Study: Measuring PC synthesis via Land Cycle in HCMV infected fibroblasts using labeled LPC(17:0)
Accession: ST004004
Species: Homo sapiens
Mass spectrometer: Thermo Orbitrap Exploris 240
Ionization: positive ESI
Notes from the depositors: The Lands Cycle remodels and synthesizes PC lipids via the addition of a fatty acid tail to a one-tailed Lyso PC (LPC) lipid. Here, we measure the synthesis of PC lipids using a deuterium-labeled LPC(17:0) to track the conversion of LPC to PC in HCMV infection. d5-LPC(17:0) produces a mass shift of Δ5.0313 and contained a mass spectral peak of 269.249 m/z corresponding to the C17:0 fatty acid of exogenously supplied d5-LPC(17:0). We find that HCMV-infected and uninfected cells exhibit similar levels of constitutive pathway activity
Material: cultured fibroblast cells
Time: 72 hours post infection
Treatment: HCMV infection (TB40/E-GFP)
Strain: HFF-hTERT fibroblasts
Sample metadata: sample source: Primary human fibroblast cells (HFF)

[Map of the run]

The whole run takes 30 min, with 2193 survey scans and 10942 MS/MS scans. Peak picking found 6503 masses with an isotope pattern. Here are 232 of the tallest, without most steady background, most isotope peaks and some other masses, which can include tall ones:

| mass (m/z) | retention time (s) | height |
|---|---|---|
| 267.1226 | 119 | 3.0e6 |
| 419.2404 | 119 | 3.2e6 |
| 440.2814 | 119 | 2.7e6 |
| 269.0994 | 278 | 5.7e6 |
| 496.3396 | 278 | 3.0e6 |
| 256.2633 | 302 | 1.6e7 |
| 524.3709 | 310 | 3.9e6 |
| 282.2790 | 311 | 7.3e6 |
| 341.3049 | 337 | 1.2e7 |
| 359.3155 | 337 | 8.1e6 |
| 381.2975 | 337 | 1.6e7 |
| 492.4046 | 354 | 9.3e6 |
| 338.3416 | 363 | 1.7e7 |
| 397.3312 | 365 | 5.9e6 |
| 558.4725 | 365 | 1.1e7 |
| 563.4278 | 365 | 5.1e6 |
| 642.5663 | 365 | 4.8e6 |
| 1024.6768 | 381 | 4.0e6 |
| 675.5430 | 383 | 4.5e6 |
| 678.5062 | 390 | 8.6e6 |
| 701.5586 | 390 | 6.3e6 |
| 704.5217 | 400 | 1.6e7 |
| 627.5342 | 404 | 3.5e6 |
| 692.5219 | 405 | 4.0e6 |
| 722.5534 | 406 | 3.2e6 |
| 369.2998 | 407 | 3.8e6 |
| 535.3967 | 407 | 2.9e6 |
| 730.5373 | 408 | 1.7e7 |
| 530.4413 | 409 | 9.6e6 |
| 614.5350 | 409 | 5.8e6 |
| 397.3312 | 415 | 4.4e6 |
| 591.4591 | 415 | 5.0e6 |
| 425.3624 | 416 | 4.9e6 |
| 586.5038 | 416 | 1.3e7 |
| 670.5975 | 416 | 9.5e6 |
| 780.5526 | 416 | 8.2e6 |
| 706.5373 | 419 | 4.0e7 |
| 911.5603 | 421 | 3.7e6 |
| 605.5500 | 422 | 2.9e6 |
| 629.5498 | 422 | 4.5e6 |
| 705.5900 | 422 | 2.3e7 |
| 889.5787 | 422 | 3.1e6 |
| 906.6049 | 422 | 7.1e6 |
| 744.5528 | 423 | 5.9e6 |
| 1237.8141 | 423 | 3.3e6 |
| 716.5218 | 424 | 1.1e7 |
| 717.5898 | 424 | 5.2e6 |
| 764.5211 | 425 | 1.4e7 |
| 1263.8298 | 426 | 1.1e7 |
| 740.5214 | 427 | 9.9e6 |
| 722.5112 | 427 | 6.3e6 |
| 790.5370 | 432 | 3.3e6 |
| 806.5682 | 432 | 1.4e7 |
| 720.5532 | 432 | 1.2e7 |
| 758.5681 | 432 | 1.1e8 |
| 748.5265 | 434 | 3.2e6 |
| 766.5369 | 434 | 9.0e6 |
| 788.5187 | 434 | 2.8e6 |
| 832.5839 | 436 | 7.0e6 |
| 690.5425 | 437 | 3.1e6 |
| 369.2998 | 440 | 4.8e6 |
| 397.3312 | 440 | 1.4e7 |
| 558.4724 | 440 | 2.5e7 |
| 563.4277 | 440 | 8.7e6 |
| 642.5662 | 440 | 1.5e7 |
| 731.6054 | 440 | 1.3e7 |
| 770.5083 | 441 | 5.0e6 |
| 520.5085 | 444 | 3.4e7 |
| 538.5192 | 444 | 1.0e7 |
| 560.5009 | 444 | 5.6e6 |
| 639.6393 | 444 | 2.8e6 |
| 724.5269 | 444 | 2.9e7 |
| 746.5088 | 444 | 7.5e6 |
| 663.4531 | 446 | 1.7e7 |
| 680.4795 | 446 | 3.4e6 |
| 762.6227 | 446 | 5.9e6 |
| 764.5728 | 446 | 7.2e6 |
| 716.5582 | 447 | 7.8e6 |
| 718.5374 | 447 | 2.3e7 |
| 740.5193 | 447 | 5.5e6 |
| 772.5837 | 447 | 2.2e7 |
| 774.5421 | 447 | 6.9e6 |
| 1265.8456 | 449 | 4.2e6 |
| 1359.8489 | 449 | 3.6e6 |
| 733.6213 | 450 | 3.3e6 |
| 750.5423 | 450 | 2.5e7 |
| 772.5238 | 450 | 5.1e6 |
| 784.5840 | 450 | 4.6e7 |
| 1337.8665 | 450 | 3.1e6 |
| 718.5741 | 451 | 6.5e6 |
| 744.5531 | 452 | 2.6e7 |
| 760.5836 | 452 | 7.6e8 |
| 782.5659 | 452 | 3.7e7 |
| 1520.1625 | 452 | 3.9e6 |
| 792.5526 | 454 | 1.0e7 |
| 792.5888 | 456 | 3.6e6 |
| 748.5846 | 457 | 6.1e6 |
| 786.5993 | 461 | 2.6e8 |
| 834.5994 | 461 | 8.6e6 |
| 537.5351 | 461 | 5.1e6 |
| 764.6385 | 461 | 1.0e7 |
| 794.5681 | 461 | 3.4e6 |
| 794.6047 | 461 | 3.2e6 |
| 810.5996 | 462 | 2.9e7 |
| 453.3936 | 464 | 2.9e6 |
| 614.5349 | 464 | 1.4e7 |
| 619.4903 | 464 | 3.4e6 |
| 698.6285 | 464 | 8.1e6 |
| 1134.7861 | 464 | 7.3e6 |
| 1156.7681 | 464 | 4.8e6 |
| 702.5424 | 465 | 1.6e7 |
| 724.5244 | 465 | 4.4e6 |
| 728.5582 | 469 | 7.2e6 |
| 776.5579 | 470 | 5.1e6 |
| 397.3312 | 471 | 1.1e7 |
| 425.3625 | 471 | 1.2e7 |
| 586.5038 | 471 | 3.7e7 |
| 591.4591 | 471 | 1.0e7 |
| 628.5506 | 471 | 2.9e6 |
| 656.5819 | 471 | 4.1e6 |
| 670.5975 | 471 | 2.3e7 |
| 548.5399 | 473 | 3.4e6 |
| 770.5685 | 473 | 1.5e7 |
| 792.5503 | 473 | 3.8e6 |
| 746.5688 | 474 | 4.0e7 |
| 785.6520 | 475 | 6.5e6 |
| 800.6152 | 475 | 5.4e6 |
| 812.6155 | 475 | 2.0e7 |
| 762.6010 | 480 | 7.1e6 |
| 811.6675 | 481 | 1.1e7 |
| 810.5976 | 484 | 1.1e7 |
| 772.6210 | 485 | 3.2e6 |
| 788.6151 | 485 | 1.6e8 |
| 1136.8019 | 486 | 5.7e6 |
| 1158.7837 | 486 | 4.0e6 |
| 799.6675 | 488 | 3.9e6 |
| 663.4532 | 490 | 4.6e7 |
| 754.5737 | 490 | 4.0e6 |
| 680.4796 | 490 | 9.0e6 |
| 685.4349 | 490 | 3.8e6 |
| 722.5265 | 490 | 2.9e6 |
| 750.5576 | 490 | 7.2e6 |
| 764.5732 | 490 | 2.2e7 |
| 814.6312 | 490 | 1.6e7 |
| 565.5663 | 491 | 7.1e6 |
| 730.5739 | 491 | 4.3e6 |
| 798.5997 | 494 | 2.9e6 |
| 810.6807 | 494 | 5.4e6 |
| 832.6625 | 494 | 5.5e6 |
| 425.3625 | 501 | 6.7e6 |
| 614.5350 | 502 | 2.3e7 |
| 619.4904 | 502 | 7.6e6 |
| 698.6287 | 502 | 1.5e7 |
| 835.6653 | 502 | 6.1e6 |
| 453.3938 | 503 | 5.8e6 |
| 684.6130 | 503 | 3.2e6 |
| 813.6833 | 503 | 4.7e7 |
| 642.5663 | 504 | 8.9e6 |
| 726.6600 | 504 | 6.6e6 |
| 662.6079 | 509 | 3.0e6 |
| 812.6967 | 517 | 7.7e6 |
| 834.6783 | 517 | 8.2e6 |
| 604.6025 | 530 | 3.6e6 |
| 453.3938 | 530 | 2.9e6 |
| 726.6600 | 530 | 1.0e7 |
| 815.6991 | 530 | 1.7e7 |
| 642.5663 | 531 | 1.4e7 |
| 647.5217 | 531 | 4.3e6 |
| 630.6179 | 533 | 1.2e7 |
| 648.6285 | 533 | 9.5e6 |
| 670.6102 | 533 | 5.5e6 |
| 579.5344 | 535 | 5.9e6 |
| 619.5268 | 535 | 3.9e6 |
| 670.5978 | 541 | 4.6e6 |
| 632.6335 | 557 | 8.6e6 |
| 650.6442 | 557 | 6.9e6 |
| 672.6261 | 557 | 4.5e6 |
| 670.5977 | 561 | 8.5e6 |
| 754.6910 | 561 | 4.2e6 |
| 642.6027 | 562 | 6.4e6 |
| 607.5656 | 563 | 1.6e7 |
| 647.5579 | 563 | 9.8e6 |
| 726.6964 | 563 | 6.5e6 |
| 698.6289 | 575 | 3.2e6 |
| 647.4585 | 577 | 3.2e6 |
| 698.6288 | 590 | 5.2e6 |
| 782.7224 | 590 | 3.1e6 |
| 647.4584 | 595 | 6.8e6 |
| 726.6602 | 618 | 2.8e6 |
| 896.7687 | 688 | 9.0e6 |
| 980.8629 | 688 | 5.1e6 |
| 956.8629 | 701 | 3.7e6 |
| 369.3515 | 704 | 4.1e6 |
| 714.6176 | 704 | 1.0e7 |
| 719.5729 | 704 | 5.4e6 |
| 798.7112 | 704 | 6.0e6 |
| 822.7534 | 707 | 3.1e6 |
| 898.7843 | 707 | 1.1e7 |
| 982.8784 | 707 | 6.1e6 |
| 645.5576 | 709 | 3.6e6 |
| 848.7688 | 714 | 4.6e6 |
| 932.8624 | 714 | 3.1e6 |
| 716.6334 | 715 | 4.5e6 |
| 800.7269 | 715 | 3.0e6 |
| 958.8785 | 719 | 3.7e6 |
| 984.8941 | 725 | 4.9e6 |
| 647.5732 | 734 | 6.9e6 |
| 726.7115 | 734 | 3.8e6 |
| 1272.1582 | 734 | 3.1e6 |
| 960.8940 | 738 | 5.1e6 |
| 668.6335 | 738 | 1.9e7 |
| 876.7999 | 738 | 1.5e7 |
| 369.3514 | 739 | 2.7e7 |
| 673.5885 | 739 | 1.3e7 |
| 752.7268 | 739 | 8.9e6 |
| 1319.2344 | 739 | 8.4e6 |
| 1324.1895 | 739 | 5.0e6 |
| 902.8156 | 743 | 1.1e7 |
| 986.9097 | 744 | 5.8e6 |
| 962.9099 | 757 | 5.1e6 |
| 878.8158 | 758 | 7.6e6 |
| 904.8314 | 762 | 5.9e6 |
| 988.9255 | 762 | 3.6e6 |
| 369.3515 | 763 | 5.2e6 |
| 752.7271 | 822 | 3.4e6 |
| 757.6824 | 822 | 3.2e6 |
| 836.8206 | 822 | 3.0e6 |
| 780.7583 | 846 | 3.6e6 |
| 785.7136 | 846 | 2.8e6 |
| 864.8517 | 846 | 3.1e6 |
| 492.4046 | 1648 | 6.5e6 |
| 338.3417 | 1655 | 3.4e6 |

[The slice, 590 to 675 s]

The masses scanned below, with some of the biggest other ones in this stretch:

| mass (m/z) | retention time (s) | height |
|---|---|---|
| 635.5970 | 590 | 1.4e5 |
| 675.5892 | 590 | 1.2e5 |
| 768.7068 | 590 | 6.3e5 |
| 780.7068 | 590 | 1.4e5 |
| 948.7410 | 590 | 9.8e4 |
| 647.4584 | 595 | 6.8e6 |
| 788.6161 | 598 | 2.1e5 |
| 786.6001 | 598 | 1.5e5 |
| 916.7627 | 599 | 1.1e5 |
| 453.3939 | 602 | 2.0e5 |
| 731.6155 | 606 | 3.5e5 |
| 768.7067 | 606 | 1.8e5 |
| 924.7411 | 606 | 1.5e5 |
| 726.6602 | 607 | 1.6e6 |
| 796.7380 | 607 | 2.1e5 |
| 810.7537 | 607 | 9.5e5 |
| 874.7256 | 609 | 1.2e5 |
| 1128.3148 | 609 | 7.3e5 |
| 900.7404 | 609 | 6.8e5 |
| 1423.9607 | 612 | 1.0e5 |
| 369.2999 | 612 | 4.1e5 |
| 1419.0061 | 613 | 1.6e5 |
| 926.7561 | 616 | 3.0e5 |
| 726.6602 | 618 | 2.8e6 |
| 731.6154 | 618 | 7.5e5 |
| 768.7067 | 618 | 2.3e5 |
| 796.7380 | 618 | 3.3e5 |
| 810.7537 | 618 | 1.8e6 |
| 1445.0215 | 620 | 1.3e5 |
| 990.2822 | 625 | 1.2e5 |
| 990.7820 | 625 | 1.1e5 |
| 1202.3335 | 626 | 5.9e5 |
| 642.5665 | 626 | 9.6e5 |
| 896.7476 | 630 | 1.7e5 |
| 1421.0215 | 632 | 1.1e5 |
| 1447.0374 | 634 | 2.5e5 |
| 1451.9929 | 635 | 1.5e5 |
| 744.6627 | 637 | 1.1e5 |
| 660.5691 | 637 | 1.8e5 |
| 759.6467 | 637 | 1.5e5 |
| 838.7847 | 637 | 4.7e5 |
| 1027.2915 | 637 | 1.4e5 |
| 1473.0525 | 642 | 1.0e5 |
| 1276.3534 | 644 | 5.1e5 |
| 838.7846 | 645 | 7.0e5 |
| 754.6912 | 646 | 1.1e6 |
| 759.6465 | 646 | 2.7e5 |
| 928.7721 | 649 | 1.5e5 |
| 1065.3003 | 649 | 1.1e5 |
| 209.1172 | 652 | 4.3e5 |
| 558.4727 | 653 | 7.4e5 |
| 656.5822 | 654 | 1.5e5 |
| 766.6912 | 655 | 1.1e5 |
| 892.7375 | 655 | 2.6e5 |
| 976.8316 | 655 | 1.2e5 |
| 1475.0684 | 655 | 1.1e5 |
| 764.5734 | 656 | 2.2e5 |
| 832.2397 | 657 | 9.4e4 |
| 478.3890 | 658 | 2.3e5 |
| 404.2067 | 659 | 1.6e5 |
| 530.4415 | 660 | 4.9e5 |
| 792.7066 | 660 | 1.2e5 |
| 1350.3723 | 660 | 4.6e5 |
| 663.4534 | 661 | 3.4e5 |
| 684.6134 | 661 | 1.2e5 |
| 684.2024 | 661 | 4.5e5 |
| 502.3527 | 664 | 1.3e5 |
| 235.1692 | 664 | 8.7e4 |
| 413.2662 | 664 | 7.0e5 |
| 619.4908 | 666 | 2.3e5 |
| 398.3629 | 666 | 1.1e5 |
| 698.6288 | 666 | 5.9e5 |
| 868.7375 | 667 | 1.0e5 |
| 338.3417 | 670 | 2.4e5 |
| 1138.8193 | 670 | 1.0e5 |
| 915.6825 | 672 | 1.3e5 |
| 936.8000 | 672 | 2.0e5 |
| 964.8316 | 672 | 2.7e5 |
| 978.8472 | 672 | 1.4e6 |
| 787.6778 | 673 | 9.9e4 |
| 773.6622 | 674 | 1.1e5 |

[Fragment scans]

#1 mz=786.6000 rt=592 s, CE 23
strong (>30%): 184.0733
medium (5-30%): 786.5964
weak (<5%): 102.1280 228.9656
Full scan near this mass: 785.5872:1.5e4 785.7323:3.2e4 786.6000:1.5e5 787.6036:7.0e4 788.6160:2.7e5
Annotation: [M+H]+ of PC 36:2, C44H84NO8P (rule-based lipid annotation). Only the total of carbons and double bonds is known.
Peaks:
184.0733: C5H15NO4P+
786.5964: C44H85NO8P+ (precursor)

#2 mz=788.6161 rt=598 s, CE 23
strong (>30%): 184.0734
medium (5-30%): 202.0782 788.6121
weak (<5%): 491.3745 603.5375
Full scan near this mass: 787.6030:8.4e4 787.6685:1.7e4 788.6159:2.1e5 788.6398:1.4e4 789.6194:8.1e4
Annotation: [M+H]+ of PC 36:1, C44H86NO8P (rule-based lipid annotation).
Peaks:
184.0734: C5H15NO4P+
788.6121: C44H87NO8P+ (precursor)

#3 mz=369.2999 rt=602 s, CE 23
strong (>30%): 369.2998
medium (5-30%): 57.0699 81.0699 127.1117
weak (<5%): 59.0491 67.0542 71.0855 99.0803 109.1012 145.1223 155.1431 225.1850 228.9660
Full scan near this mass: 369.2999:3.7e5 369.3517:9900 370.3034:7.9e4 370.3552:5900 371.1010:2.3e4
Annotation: Ion formula C22H41O4+; adduct and structure open. Confidence 1.00.
Peaks:
57.0699: C4H9+
81.0699: C6H9+
99.0803: C6H11O+
109.1012: C8H13+
127.1117: C8H15O+
145.1223: C8H17O2+
155.1431: C10H19O+
225.1850: C14H25O2+
369.2998: C22H41O4+ (precursor)

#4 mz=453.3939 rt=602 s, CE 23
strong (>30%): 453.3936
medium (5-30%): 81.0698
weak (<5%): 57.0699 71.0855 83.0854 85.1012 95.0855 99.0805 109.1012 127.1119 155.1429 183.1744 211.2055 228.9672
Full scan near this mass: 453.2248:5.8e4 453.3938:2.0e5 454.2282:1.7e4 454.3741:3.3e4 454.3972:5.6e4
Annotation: Ion formula C28H53O4+; adduct and structure open. Possibly formed in the source. Confidence 0.94.
Peaks:
57.0699: C4H9+
71.0855: C5H11+
81.0698: C6H9+
83.0854: C6H11+
85.1012: C6H13+
95.0855: C7H11+
99.0805: C6H11O+
109.1012: C8H13+
127.1119: C8H15O+
155.1429: C10H19O+
183.1744: C12H23O+
211.2055: C14H27O+
453.3936: C28H53O4+ (precursor)

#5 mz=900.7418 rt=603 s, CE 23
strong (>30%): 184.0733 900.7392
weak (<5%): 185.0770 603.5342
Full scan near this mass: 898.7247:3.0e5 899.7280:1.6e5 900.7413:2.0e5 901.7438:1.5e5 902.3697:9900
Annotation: Lipid: PC 44:1 (C52H102NO8P, [M+H]+).
Peaks:
184.0733: C5H15NO4P+
900.7392: C52H103NO8P+ (precursor)

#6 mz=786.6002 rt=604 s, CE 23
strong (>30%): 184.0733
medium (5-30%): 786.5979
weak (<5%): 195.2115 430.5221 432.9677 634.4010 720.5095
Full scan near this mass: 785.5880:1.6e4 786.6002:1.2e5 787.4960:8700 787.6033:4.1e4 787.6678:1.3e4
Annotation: Level 3: PC 36:2 | C44H84NO8P | [M+H]+.
Peaks:
184.0733: C5H15NO4P+
786.5979: C44H85NO8P+ (precursor)

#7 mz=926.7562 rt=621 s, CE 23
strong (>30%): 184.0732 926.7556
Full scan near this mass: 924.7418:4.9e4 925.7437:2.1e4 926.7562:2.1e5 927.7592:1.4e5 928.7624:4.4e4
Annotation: [M+H]+ of PC 46:2, C54H104NO8P (rule-based lipid annotation).
Peaks:
184.0732: C5H15NO4P+
926.7556: C54H105NO8P+ (precursor)

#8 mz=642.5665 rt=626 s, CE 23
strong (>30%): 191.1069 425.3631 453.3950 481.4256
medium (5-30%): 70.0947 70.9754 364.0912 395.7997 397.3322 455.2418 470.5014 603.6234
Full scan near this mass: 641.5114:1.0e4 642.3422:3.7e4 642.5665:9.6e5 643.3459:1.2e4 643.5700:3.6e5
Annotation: Ion C38H76NO6+, likely [M+NH4]+ of C38H72O6; structure open. Confidence 1.00. Likely class: Glycerolipids.
Peaks:
191.1069: C12H15O2+
397.3322: C24H45O4+
425.3631: C26H49O4+
453.3950: C28H53O4+
481.4256: C30H57O4+

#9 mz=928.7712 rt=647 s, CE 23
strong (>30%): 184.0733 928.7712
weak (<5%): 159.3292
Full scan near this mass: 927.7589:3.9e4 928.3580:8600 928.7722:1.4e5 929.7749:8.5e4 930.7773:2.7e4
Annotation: Ion C54H107NO8P+, likely [M+H]+ of C54H106NO8P; structure open. This scan alone may not settle the call. Confidence 0.76.
Peaks:
184.0733: C5H15NO4P+
928.7712: C54H107NO8P+ (precursor)

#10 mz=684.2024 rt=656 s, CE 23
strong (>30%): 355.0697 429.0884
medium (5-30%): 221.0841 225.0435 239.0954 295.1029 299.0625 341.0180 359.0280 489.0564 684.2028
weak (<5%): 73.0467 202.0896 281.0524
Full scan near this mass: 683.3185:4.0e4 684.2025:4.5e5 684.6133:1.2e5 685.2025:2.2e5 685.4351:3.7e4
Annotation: Reads as siloxane background ion. Confidence 0.95.

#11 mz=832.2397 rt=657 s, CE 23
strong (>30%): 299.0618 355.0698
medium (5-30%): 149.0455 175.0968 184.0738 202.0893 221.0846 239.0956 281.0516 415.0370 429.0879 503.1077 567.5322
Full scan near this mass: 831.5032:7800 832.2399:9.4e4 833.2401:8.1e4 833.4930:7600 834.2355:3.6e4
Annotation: Reads as siloxane background ion. Confidence 0.95.

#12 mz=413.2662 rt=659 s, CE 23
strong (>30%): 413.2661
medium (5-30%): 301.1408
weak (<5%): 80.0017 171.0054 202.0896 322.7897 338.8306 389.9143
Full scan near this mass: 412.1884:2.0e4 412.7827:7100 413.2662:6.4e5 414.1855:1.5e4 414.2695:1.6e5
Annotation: Tentatively Dioctyl Phthalate, CCCCCCCCOC(=O)c1ccccc1C(=O)OCCCCCCCC or a related isomer (C24H38O4, [M+Na]+). Confidence 0.52. Likely class: Benzene and substituted derivatives.
Peaks:
301.1408: C16H22NaO4+
413.2661: C24H38NaO4+ (precursor)

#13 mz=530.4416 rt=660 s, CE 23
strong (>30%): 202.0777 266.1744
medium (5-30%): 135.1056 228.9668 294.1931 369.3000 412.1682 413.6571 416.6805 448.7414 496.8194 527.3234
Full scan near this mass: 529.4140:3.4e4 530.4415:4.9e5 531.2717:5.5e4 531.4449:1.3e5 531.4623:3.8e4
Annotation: Ion formula probably C30H60NO6+. This scan alone may not settle the call.

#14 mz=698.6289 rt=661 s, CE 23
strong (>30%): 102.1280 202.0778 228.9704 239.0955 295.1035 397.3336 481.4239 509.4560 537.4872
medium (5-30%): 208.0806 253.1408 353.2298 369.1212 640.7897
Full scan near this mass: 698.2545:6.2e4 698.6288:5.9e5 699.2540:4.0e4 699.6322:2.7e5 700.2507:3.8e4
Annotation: Ion formula C42H84NO6+; adduct and structure open.

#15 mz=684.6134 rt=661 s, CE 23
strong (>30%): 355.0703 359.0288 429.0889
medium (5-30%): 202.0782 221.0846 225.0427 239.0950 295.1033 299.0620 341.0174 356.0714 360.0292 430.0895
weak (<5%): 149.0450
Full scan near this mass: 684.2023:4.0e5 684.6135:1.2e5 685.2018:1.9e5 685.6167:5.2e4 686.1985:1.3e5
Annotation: Reads as siloxane background ion. Confidence 0.95. The spectrum may be mixed.

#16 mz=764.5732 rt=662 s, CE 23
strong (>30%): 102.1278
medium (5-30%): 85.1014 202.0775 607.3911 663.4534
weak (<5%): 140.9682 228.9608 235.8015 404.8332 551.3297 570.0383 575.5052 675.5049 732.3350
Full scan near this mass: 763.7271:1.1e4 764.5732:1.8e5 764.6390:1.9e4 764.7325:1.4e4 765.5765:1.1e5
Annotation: No confident formula. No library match.

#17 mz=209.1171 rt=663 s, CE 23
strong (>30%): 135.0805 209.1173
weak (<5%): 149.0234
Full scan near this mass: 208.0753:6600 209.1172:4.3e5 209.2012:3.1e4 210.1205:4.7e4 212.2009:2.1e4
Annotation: Ion C12H17O3+, likely [M+H]+ of C12H16O3; structure open. Confidence 0.84.
Peaks:
135.0805: C9H11O+ loss of C3H6O2
209.1173: C12H17O3+ (precursor)

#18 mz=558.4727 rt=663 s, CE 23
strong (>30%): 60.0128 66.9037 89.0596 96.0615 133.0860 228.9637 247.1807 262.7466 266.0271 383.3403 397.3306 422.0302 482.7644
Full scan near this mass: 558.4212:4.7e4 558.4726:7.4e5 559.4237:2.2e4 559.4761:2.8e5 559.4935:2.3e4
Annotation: Ion formula C32H64NO6+; adduct and structure open. This scan alone may not settle the call. Some main peaks are unassigned, so the spectrum may be mixed.

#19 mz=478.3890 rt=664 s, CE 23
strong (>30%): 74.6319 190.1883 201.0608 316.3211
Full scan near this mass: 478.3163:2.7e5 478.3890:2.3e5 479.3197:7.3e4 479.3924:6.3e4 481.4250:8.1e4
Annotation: Ion formula probably C29H52NO4+. Some main peaks are unassigned, so the spectrum may be mixed. The spectrum may be mixed.

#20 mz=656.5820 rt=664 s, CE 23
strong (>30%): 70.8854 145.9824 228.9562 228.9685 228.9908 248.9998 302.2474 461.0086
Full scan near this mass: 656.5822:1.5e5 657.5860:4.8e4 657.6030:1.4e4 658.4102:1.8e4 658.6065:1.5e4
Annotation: Ion formula probably C39H78NO6+. This scan alone may not settle the call. Some main peaks are unassigned, so the spectrum may be mixed.

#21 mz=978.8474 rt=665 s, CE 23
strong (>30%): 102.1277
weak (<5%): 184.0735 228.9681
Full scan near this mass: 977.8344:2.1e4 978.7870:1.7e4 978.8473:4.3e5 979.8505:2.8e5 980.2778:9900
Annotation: Ion formula probably C63H112NO6+. Confidence 0.89.
Peaks:
102.1277: C6H16N+

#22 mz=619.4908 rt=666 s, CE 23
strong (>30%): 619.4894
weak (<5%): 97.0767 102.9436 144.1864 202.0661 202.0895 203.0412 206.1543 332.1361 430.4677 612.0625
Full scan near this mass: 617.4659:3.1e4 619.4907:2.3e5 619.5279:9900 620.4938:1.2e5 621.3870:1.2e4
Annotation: Ion formula C36H68NaO6+; adduct and structure open. This ion alone may not settle the call.

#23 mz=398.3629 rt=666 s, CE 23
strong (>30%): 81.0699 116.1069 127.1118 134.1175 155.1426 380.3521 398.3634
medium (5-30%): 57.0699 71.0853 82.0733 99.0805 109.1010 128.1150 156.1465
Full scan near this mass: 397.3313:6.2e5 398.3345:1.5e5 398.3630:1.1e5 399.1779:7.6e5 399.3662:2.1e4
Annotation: Tentatively the lipid FA 18:1 amide of diisopropanolamine (C24H47NO3, [M+H]+). Confidence 0.55. The spectrum may be mixed.
Peaks:
57.0699: C4H9+
71.0853: C5H11+
81.0699: C6H9+
99.0805: C6H11O+
109.1010: C8H13+
116.1069: C6H14NO+
127.1118: C8H15O+
134.1175: C6H16NO2+
155.1426: C10H19O+
380.3521: C24H46NO2+ loss of H2O
398.3634: C24H48NO3+ (precursor)

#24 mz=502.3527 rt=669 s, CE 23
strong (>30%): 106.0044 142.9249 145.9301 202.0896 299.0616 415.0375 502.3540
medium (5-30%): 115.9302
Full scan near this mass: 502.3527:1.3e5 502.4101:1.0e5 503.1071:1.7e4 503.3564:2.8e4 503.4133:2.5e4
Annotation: Reads as siloxane background ion. This scan alone may not settle the call. Confidence 0.93.

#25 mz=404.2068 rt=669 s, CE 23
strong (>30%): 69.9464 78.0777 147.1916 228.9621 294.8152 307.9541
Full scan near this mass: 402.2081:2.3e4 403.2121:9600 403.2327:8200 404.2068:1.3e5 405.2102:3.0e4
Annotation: Ion formula probably C22H30NO6+. This scan alone may not settle the call. Some main peaks are unassigned, so the spectrum may be mixed.

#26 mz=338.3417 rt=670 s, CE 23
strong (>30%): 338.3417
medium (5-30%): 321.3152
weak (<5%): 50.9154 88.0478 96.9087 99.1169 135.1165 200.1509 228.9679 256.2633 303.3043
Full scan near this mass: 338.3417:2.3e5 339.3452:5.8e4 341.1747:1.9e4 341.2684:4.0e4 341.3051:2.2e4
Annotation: Tentatively the lipid FA 22:1 amide (C22H43NO, [M+H]+). Confidence 0.52.
Peaks:
99.1169: C7H15+
135.1165: C10H15+
256.2633: C16H34NO+ loss of C6H10
303.3043: C22H39+ loss of H2O + NH3
321.3152: C22H41O+ loss of NH3
338.3417: C22H44NO+ (precursor)

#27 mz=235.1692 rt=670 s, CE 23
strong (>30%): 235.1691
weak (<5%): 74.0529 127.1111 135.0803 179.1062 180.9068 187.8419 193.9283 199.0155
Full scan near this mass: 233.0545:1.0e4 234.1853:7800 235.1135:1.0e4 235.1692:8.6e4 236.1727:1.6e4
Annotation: Ion formula probably C15H23O2+.

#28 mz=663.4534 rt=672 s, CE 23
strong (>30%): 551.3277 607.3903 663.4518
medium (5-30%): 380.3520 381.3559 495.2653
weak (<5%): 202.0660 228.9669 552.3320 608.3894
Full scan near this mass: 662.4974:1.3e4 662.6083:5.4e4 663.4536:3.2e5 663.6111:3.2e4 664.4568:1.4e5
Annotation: [M+H]+ of C42H63O4P, probably Tris(2,4-di-tert-butylphenyl)phosphate, CC(C)(C)c1ccc(OP(=O)(Oc2ccc(C(C)(C)C)cc2C(C)(C)C)Oc2ccc(C(C)(C)C)cc2C(C)(C)C)c(C(C)(C)C)c1. Confidence 0.78. Likely class: Organic phosphoric acids and derivatives.
Peaks:
495.2653: C30H40O4P+
551.3277: C34H48O4P+
607.3903: C38H56O4P+ loss of C4H8
663.4518: C42H64O4P+ (precursor)
Ranked candidates for C42H63O4P [M+H]+:
Tris(2,4-di-tert-butylphenyl)phosphate, CC(C)(C)c1ccc(OP(=O)(Oc2ccc(C(C)(C)C)cc2C(C)(C)C)Oc2ccc(C(C)(C)C)cc2C(C)(C)C)c(C(C)(C)C)c1 78%
something else 22%

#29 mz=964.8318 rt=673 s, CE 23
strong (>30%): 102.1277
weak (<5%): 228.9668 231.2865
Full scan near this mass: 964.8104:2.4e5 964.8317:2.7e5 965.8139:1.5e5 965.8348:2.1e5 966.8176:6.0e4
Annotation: Ion formula probably C62H110NO6+. Confidence 0.80.
Peaks:
102.1277: C6H16N+

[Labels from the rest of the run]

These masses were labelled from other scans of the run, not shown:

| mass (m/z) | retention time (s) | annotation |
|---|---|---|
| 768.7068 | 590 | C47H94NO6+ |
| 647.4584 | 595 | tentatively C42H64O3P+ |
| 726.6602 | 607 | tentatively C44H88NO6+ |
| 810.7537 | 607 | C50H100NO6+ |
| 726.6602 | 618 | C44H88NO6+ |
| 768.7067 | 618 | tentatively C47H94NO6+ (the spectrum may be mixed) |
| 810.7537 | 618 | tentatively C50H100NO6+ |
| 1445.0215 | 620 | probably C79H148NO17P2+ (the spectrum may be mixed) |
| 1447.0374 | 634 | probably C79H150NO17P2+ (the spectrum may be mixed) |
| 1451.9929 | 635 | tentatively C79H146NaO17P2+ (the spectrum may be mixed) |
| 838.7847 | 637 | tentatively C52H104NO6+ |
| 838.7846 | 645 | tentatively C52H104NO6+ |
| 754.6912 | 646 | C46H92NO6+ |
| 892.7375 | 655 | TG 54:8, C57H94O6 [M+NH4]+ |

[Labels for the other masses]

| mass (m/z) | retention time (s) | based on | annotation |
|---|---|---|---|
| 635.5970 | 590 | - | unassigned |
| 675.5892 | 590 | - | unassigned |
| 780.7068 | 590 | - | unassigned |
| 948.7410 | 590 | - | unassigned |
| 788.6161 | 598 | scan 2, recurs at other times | PC 36:1, C44H86NO8P [M+H]+ (perhaps background, or a peak's tail) |
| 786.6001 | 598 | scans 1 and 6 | PC 36:2, C44H84NO8P [M+H]+ |
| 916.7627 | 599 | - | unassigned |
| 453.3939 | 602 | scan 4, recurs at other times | C28H53O4+ (perhaps background, or a peak's tail) |
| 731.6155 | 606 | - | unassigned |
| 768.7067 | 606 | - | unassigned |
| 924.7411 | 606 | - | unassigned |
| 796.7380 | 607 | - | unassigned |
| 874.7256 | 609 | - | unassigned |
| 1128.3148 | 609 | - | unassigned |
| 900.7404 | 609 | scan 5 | PC 44:1, C52H102NO8P [M+H]+ |
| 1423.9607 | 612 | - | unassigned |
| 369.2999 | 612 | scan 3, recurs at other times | C22H41O4+ (perhaps background, or a peak's tail) |
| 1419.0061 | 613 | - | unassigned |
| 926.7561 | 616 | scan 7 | PC 46:2, C54H104NO8P [M+H]+ |
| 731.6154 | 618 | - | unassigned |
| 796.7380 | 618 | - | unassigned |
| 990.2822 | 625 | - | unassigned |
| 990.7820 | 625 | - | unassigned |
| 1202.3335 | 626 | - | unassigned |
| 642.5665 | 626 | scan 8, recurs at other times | probably C38H72O6 [M+NH4]+ (perhaps background, or a peak's tail) |
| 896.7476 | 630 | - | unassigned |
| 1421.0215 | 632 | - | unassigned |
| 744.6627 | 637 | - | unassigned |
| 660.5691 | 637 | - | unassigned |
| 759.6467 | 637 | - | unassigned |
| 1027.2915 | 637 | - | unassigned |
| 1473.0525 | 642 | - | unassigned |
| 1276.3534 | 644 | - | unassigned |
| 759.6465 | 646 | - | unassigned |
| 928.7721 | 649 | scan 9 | probably C54H106NO8P [M+H]+ |
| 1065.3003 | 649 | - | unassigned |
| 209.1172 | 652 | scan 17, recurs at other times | probably C12H16O3 [M+H]+ (perhaps background, or a peak's tail) |
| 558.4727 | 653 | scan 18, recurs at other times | probably C32H64NO6+ (the spectrum may be mixed) (perhaps background, or a peak's tail) |
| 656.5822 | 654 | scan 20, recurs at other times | tentatively C39H78NO6+ (the spectrum may be mixed) (perhaps background, or a peak's tail) |
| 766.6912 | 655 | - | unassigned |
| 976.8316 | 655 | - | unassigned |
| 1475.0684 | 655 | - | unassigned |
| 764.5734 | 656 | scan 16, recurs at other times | unassigned (perhaps background, or a peak's tail) |
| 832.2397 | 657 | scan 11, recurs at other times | probably a siloxane background ion (perhaps background, or a peak's tail) |
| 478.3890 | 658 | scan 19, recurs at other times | tentatively C29H52NO4+ (the spectrum may be mixed) (perhaps background, or a peak's tail) |
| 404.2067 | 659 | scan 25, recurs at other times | tentatively C22H30NO6+ (the spectrum may be mixed) (perhaps background, or a peak's tail) |
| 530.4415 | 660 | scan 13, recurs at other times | tentatively C30H60NO6+ (perhaps background, or a peak's tail) |
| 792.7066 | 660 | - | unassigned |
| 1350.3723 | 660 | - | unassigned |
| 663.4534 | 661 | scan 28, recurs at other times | likely Tris(2,4-di-tert-butylphenyl)phosphate, C42H63O4P [M+H]+, usually a lab contaminant (perhaps background, or a peak's tail) |
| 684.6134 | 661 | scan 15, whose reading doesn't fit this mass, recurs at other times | unassigned (perhaps background, or a peak's tail) |
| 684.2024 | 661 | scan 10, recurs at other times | probably a siloxane background ion (perhaps background, or a peak's tail) |
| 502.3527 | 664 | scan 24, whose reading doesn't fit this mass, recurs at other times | unassigned (perhaps background, or a peak's tail) |
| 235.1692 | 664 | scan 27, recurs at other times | tentatively C15H23O2+ (perhaps background, or a peak's tail) |
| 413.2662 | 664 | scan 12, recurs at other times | tentatively Dioctyl Phthalate or an isomer, C24H38O4 [M+Na]+, usually a lab contaminant (perhaps background, or a peak's tail) |
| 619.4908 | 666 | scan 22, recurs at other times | probably C36H68NaO6+ (perhaps background, or a peak's tail) |
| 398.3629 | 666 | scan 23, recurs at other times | tentatively FA 18:1 amide of diisopropanolamine, C24H47NO3 [M+H]+ (the spectrum may be mixed), usually a lab contaminant (perhaps background, or a peak's tail) |
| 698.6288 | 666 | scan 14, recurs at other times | probably C42H84NO6+ (perhaps background, or a peak's tail) |
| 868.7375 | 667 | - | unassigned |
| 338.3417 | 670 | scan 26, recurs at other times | tentatively FA 22:1 amide, C22H43NO [M+H]+, usually a lab contaminant (perhaps background, or a peak's tail) |
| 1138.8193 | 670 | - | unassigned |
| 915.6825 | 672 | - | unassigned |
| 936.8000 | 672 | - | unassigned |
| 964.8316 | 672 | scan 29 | tentatively C62H110NO6+ |
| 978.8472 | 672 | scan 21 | tentatively C63H112NO6+ |
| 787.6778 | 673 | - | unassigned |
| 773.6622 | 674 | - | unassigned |